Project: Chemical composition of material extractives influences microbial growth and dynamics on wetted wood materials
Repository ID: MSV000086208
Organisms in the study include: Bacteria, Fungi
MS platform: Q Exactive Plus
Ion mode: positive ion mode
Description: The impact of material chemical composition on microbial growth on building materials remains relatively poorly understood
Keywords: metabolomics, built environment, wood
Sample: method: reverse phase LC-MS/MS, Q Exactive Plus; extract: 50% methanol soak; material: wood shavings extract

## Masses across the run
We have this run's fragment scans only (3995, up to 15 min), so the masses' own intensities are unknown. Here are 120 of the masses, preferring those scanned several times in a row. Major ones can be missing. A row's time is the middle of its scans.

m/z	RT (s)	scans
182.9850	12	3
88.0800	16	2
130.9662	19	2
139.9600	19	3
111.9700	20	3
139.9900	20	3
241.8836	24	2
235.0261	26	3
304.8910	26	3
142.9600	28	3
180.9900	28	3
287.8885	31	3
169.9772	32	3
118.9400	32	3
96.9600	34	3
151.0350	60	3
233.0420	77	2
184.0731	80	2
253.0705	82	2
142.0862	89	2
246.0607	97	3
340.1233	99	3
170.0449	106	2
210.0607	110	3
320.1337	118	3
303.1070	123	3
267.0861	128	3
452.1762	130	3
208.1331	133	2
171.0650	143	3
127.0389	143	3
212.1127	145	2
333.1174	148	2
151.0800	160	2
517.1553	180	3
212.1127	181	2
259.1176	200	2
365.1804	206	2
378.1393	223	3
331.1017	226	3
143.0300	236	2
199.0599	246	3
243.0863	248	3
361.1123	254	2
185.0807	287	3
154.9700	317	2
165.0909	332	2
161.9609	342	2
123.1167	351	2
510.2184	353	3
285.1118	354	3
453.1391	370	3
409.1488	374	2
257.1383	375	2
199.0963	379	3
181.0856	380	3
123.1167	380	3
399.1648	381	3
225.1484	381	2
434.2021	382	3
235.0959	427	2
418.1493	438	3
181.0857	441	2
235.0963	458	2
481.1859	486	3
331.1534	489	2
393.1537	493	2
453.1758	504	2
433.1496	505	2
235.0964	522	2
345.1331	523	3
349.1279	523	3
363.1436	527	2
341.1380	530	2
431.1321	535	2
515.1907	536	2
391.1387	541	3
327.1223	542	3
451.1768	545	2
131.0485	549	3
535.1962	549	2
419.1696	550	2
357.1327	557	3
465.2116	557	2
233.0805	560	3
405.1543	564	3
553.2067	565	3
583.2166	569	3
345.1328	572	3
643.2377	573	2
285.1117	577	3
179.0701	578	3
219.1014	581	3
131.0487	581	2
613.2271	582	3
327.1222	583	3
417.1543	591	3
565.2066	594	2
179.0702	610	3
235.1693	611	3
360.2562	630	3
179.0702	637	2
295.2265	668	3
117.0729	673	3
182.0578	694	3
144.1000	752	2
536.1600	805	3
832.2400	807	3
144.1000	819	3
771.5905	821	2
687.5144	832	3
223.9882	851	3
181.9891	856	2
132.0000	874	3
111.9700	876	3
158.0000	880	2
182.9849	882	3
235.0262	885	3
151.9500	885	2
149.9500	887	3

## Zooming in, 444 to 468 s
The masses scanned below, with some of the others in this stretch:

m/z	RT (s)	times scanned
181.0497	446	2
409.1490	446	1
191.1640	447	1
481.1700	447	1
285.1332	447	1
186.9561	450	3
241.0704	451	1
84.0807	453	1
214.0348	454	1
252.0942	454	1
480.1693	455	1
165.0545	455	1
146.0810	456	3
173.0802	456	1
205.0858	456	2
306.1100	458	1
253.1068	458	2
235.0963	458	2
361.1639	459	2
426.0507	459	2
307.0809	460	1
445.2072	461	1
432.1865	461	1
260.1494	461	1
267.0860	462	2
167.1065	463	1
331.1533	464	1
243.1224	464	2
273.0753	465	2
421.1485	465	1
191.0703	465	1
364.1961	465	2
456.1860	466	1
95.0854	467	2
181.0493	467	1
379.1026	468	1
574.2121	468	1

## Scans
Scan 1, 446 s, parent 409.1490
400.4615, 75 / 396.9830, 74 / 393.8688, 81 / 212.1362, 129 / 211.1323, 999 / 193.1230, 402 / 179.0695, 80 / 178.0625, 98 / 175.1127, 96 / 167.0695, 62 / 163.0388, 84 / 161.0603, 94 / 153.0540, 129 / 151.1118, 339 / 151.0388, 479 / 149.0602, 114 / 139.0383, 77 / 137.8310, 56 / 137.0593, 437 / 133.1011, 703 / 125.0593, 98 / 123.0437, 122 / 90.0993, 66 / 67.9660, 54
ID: Best ion formula, uncertain: C20H25O9+. Confidence 0.79.
Assigned peaks: 123.0437 C7H7O2+ | 125.0593 C7H9O2+ | 133.1011 C10H13+ | 137.0593 C8H9O2+ | 139.0383 C7H7O3+ | 149.0602 C9H9O2+ | 151.0388 C8H7O3+ | 151.1118 C10H15O+ | 153.0540 C8H9O3+ | 161.0603 C10H9O2+ | 163.0388 C9H7O3+ | 167.0695 C9H11O3+ | 179.0695 C10H11O3+ | 193.1230 C12H17O2+ | 211.1323 C12H19O3+ loss of C8H6O6

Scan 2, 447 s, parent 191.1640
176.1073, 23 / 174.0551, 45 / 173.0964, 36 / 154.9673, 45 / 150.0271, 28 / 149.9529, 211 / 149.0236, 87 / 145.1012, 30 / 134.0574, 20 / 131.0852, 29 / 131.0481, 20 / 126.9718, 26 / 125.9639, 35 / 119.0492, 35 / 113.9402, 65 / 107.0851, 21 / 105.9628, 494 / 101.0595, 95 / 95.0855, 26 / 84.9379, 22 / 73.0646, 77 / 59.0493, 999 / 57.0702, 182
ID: Ion C10H23O3+, likely [M+H]+ of C10H22O3; structure open. Confidence 0.91. Likely class: Organooxygen compounds.
Assigned peaks: 57.0702 C4H9+ loss of C6H14O3 | 59.0493 C3H7O+ loss of C7H16O2 | 73.0646 C4H9O+ loss of C6H14O2 | 101.0595 C5H9O2+
Ranked candidates for C10H22O3 [M+H]+: 0.20 1-(1-butoxypropan-2-yloxy)propan-2-ol, CCCCOCC(C)OCC(C)O | 0.04 2-(2-butoxypropoxy)propan-1-ol, CCCCOC(C)COC(C)CO | 0.76 something else

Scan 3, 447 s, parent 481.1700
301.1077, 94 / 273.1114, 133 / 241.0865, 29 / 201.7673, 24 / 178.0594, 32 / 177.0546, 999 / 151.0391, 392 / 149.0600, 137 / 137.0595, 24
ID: Ion C23H29O11+, likely [M+H]+ of C23H28O11; structure open. Confidence 0.99.
Assigned peaks: 149.0600 C9H9O2+ | 151.0391 C8H7O3+ | 177.0546 C10H9O3+ | 273.1114 C16H17O4+ | 301.1077 C17H17O5+ loss of C6H12O6

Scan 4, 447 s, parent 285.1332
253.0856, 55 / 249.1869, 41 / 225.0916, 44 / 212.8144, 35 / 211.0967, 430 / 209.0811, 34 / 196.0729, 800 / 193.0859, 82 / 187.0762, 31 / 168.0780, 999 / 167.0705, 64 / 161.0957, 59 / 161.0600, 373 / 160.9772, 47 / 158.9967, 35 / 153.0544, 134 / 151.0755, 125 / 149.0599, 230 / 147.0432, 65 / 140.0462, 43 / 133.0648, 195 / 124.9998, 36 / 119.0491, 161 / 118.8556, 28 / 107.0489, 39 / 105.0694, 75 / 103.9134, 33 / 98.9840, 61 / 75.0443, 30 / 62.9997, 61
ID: Ion C14H21O6+, likely [M+H]+ of C14H20O6; structure open. Confidence 0.87.
Assigned peaks: 105.0694 C8H9+ loss of C6H12O6 | 119.0491 C8H7O+ loss of C6H14O5 | 133.0648 C9H9O+ loss of C5H12O5 | 147.0432 C9H7O2+ | 149.0599 C9H9O2+ loss of C5H12O4 | 151.0755 C9H11O2+ loss of C5H10O4 | 153.0544 C8H9O3+ loss of C6H12O3 | 161.0957 C11H13O+ loss of C3H8O5 | 167.0705 C9H11O3+ loss of C5H10O3 | 168.0780 C9H12O3+• | 193.0859 C11H13O3+ loss of C3H8O3 | 196.0729 C10H12O4+• | 211.0967 C11H15O4+ loss of C3H6O2

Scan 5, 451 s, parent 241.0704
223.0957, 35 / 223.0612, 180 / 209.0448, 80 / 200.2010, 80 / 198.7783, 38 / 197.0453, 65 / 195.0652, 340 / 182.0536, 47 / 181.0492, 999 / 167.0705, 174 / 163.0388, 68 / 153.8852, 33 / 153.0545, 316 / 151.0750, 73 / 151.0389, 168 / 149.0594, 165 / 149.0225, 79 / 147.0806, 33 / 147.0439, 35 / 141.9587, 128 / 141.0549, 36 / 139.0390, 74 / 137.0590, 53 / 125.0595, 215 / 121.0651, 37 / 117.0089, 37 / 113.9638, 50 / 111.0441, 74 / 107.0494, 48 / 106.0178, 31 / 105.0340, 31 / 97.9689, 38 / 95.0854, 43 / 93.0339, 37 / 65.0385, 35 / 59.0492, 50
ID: Ion C11H13O6+, likely [M+H]+ of C11H12O6; structure open. Confidence 0.96.
Assigned peaks: 59.0492 C3H7O+ loss of C8H6O5 | 95.0854 C7H11+ loss of C4H2O6 | 107.0494 C7H7O+ loss of C4H6O5 | 111.0441 C6H7O2+ loss of C5H6O4 | 125.0595 C7H9O2+ loss of C4H4O4 | 137.0590 C8H9O2+ loss of C3H4O4 | 139.0390 C7H7O3+ loss of C4H6O3 | 149.0225 C8H5O3+ loss of C3H8O3 | 149.0594 C9H9O2+ loss of C2H4O4 | 151.0389 C8H7O3+ loss of C3H6O3 | 151.0750 C9H11O2+ loss of C2H2O4 | 153.0545 C8H9O3+ loss of C3H4O3 | 163.0388 C9H7O3+ loss of C2H6O3 | 167.0705 C9H11O3+ loss of C2H2O3 | 181.0492 C9H9O4+ loss of C2H4O2 | 195.0652 C10H11O4+ loss of CH2O2 | 197.0453 C9H9O5+ loss of C2H4O | 209.0448 C10H9O5+ loss of CH4O
Ranked candidates for C11H12O6 [M+H]+: 0.10 2-(4-hydroxy-3-methoxyphenyl)butanedioic acid, COc1cc(C(CC(=O)O)C(=O)O)ccc1O | 0.90 something else

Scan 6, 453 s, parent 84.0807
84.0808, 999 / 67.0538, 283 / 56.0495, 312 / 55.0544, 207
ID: The ion is C5H10N+. Confidence 1.00.
Assigned peaks: 55.0544 C4H7+ loss of CH3N | 56.0495 C3H6N+ loss of C2H4 | 67.0538 C5H7+ loss of NH3 | 84.0808 precursor
Ranked candidates: 0.13 Prolinol, OCC1CCCN1 as [M+H-H2O]+ | 0.10 piperidin-3-ol, OC1CCCNC1 as [M+H-H2O]+ | 0.05 Tetrahydropyridine, C1=CNCCC1 as [M+H]+ | 0.72 something else

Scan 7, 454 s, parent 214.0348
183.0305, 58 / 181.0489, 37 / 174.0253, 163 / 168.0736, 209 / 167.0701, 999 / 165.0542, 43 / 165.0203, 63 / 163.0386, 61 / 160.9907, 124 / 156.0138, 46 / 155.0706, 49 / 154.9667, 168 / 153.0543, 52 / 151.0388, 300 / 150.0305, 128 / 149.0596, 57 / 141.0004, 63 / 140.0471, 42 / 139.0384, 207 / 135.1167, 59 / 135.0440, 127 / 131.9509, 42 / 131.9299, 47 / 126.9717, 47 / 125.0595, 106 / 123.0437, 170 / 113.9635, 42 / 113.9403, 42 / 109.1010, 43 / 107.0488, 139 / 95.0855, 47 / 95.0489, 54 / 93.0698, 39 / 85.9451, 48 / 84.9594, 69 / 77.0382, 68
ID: Not annotated.

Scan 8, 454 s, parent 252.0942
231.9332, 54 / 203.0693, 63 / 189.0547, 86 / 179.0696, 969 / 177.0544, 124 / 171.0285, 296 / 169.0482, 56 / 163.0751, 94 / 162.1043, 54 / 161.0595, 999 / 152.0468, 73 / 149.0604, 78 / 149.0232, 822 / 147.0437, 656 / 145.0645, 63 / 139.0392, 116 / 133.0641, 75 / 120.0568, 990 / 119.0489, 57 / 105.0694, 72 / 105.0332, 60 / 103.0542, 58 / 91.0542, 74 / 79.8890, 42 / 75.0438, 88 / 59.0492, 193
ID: Fragments with one fitting formula: 139.0392 C7H7O3+, 75.0438 C3H7O2+, 59.0492 C3H7O+.

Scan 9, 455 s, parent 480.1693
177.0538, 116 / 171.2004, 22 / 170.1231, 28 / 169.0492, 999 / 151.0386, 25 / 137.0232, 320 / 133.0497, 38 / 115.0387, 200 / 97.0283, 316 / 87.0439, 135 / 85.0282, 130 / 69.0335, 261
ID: Ion C19H30NO13+, likely [M+NH4]+ of C19H26O13; structure open. Confidence 0.95. Likely class: Tannins.
Assigned peaks: 69.0335 C4H5O+ | 85.0282 C4H5O2+ | 87.0439 C4H7O2+ | 97.0283 C5H5O2+ | 115.0387 C5H7O3+ | 137.0232 C7H5O3+ | 169.0492 C8H9O4+ | 177.0538 C10H9O3+
Ranked candidates for C19H26O13 [M+NH4]+: 0.05 COc1cc(C(=O)OC2OC(CO)C(O)C(O)C2OC2OCC(O)(CO)C2O)ccc1O | 0.04 COc1cc(C(=O)O)ccc1OC1OC(COC2OCC(O)(CO)C2O)C(O)C(O)C1O (in silico) | 0.03 COc1cc(C(=O)O)ccc1OC1OC(CO)C(O)C(O)C1OC1OCC(O)(CO)C1O (in silico) | 0.88 something else

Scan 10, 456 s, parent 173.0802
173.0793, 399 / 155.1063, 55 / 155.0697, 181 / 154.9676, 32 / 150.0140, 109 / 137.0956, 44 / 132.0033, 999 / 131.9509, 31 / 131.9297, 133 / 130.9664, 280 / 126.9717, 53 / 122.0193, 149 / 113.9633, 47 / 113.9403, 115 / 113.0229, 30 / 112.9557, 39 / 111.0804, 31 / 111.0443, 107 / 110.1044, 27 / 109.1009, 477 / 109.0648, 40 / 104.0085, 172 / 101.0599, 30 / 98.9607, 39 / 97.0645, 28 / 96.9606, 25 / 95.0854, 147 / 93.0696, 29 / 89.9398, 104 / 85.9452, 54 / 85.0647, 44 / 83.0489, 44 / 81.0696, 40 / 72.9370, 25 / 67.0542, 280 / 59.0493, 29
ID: Best ion formula, uncertain: C8H13O4+. The call may need more than this one scan. Much of the strong signal is not assigned to this ion.

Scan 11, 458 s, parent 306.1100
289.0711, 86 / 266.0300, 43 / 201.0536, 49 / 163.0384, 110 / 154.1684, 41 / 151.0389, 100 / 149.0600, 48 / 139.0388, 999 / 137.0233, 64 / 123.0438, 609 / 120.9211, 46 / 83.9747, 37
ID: Formula candidates: C12H21NO6P+ 0.71; C17H17NNaO3+ 0.10. The first would be C12H20NO6P as [M+H]+. Assuming C12H21NO6P+: fragment formulas: 201.0536 C12H9O3+, 163.0384 C9H7O3+, 151.0389 C8H7O3+, 149.0600 C9H9O2+, 139.0388 C7H7O3+, 137.0233 C7H5O3+, 123.0438 C7H7O2+.

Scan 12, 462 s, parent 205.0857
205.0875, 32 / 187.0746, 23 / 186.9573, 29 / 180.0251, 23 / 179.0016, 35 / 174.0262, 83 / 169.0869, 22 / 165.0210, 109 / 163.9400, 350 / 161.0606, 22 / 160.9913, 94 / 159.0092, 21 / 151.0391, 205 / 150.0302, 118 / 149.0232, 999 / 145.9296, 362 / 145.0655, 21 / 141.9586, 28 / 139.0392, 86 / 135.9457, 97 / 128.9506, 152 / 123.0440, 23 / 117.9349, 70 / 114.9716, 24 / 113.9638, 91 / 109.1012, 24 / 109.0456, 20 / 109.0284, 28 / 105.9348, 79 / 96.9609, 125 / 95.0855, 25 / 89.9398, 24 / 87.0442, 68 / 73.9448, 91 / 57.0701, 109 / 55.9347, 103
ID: [M+H-H2O]+ of C12H14O4; best candidate, uncertain: Monobutyl phthalate, CCCCOC(=O)c1ccccc1C(=O)O. Confidence 0.58. Likely class: Benzene and substituted derivatives.
Assigned peaks: 57.0701 C4H9+ loss of C8H4O3 | 87.0442 C4H7O2+ loss of C8H6O | 139.0392 C7H7O3+ loss of C5H6 | 149.0232 C8H5O3+ loss of C4H8 | 150.0302 C8H6O3+• | 151.0391 C8H7O3+ loss of C4H6 | 205.0875 precursor
Ranked candidates for C12H14O4 [M+H-H2O]+: 0.58 Monobutyl phthalate, CCCCOC(=O)c1ccccc1C(=O)O | 0.42 something else

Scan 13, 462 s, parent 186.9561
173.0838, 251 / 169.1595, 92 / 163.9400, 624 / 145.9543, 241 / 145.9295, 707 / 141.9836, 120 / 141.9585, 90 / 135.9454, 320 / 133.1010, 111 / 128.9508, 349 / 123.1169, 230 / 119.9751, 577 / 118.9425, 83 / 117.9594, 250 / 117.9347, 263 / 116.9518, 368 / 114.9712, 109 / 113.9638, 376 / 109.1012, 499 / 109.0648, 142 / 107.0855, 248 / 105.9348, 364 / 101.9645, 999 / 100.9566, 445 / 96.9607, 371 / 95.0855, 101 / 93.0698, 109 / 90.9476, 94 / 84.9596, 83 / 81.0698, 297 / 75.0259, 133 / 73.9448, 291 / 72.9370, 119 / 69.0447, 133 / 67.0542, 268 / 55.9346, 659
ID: Likely inorganic or metal-containing ion. Confidence 0.80.

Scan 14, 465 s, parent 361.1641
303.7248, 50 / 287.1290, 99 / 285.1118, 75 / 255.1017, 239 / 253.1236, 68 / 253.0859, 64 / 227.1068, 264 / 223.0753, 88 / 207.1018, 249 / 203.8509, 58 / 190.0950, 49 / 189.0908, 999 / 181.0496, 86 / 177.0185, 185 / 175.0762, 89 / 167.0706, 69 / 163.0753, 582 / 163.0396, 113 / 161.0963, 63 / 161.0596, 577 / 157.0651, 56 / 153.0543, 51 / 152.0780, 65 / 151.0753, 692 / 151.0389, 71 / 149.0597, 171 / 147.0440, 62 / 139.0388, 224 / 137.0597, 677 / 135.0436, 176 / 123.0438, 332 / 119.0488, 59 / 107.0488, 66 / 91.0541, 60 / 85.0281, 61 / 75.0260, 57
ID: The ion is C20H25O6+. Confidence 1.00.
Assigned peaks: 85.0281 C4H5O2+ | 91.0541 C7H7+ | 107.0488 C7H7O+ | 119.0488 C8H7O+ | 123.0438 C7H7O2+ | 135.0436 C8H7O2+ | 137.0597 C8H9O2+ | 139.0388 C7H7O3+ | 147.0440 C9H7O2+ | 149.0597 C9H9O2+ | 151.0389 C8H7O3+ | 151.0753 C9H11O2+ | 153.0543 C8H9O3+ | 157.0651 C11H9O+ | 161.0596 C10H9O2+ | 161.0963 C11H13O+ | 163.0396 C9H7O3+ loss of C11H18O3 | 163.0753 C10H11O2+ loss of C10H14O4 | 167.0706 C9H11O3+ loss of C11H14O3 | 175.0762 C11H11O2+ loss of C9H14O4 | 177.0185 C9H5O4+ loss of C11H20O2 | 181.0496 C9H9O4+ loss of C11H16O2 | 189.0908 C12H13O2+ loss of C8H12O4 | 207.1018 C12H15O3+ loss of C8H10O3 | 227.1068 C15H15O2+ loss of C5H10O4 | 255.1017 C16H15O3+ loss of C4H10O3 | 285.1118 C17H17O4+ loss of C3H8O2 | 287.1290 C17H19O4+ loss of C3H6O2

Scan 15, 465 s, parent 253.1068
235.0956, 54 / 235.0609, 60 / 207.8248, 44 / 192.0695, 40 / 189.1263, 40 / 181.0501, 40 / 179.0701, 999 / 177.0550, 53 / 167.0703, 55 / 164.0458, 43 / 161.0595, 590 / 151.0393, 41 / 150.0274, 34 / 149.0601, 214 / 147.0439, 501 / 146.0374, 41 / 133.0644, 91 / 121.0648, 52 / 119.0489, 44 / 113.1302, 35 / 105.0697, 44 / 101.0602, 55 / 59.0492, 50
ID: The ion is C13H17O5+. Confidence 1.00.
Assigned peaks: 59.0492 C3H7O+ loss of C10H10O4 | 101.0602 C5H9O2+ loss of C8H8O3 | 105.0697 C8H9+ loss of C5H8O5 | 119.0489 C8H7O+ loss of C5H10O4 | 121.0648 C8H9O+ loss of C5H8O4 | 133.0644 C9H9O+ loss of C4H8O4 | 147.0439 C9H7O2+ loss of C4H10O3 | 149.0601 C9H9O2+ loss of C4H8O3 | 151.0393 C8H7O3+ loss of C5H10O2 | 161.0595 C10H9O2+ loss of C3H8O3 | 167.0703 C9H11O3+ loss of C4H6O2 | 177.0550 C10H9O3+ loss of C3H8O2 | 179.0701 C10H11O3+ loss of C3H6O2 | 181.0501 C9H9O4+ loss of C4H8O | 235.0956 C13H15O4+ loss of H2O

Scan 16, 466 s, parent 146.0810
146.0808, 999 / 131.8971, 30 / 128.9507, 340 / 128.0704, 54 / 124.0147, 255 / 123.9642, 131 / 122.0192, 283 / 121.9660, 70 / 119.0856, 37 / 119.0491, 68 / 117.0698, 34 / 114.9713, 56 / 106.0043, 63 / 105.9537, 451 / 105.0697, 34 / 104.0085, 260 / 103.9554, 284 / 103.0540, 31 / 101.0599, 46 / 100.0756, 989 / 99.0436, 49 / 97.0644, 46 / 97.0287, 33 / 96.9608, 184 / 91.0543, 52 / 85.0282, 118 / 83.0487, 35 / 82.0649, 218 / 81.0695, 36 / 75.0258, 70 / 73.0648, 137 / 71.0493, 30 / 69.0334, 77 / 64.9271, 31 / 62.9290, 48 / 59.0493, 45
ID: Ion C6H12NO3+, likely [M+H]+ of C6H11NO3; structure open.

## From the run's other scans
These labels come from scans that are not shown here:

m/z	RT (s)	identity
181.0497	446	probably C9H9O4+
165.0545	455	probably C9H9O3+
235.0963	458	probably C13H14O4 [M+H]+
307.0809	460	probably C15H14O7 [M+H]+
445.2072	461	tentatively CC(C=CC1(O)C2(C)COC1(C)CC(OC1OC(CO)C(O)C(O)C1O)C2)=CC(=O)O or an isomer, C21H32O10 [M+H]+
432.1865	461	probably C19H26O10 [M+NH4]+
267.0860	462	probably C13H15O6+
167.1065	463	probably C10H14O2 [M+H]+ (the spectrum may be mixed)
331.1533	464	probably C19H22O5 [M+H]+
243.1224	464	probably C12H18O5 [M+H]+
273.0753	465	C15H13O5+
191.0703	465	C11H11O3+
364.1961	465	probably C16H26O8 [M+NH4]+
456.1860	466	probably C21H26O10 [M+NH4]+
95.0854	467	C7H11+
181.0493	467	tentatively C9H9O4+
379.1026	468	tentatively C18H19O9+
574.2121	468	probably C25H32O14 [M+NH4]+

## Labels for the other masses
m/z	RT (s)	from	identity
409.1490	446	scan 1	tentatively C20H25O9+
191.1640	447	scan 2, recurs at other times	probably C10H22O3 [M+H]+ (perhaps background, or a peak's tail)
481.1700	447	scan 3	probably C23H28O11 [M+H]+
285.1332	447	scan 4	probably C14H20O6 [M+H]+
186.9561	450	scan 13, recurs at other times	probably an inorganic or metal-containing ion (perhaps background, or a peak's tail)
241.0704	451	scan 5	probably C11H12O6 [M+H]+
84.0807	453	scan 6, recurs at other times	C5H10N+ (perhaps background, or a peak's tail)
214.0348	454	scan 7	no label
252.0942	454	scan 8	no label
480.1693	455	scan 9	probably C19H26O13 [M+NH4]+
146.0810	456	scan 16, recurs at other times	probably C6H11NO3 [M+H]+ (perhaps background, or a peak's tail)
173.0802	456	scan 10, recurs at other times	tentatively C8H13O4+ (the spectrum may be mixed) (perhaps background, or a peak's tail)
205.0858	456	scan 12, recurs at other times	tentatively Monobutyl phthalate, C12H14O4 [M+H-H2O]+, usually a lab contaminant (perhaps background, or a peak's tail)
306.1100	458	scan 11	no label
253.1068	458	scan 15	C13H17O5+
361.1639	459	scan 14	C20H25O6+
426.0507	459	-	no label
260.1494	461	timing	probably [M+NH4]+ of the molecule that gives 243.1224 (C12H18O5)
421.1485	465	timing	probably [M+H-H2O]+ of the molecule that gives 456.1860 (C21H26O10)

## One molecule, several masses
- At 464 s, 2 masses probably come from one molecule, C12H18O5: 243.1224 [M+H]+ and 260.1494 [M+NH4]+.
- At 466 s, 2 masses probably come from one molecule, C21H26O10: 456.1860 [M+NH4]+ and 421.1485 [M+H-H2O]+.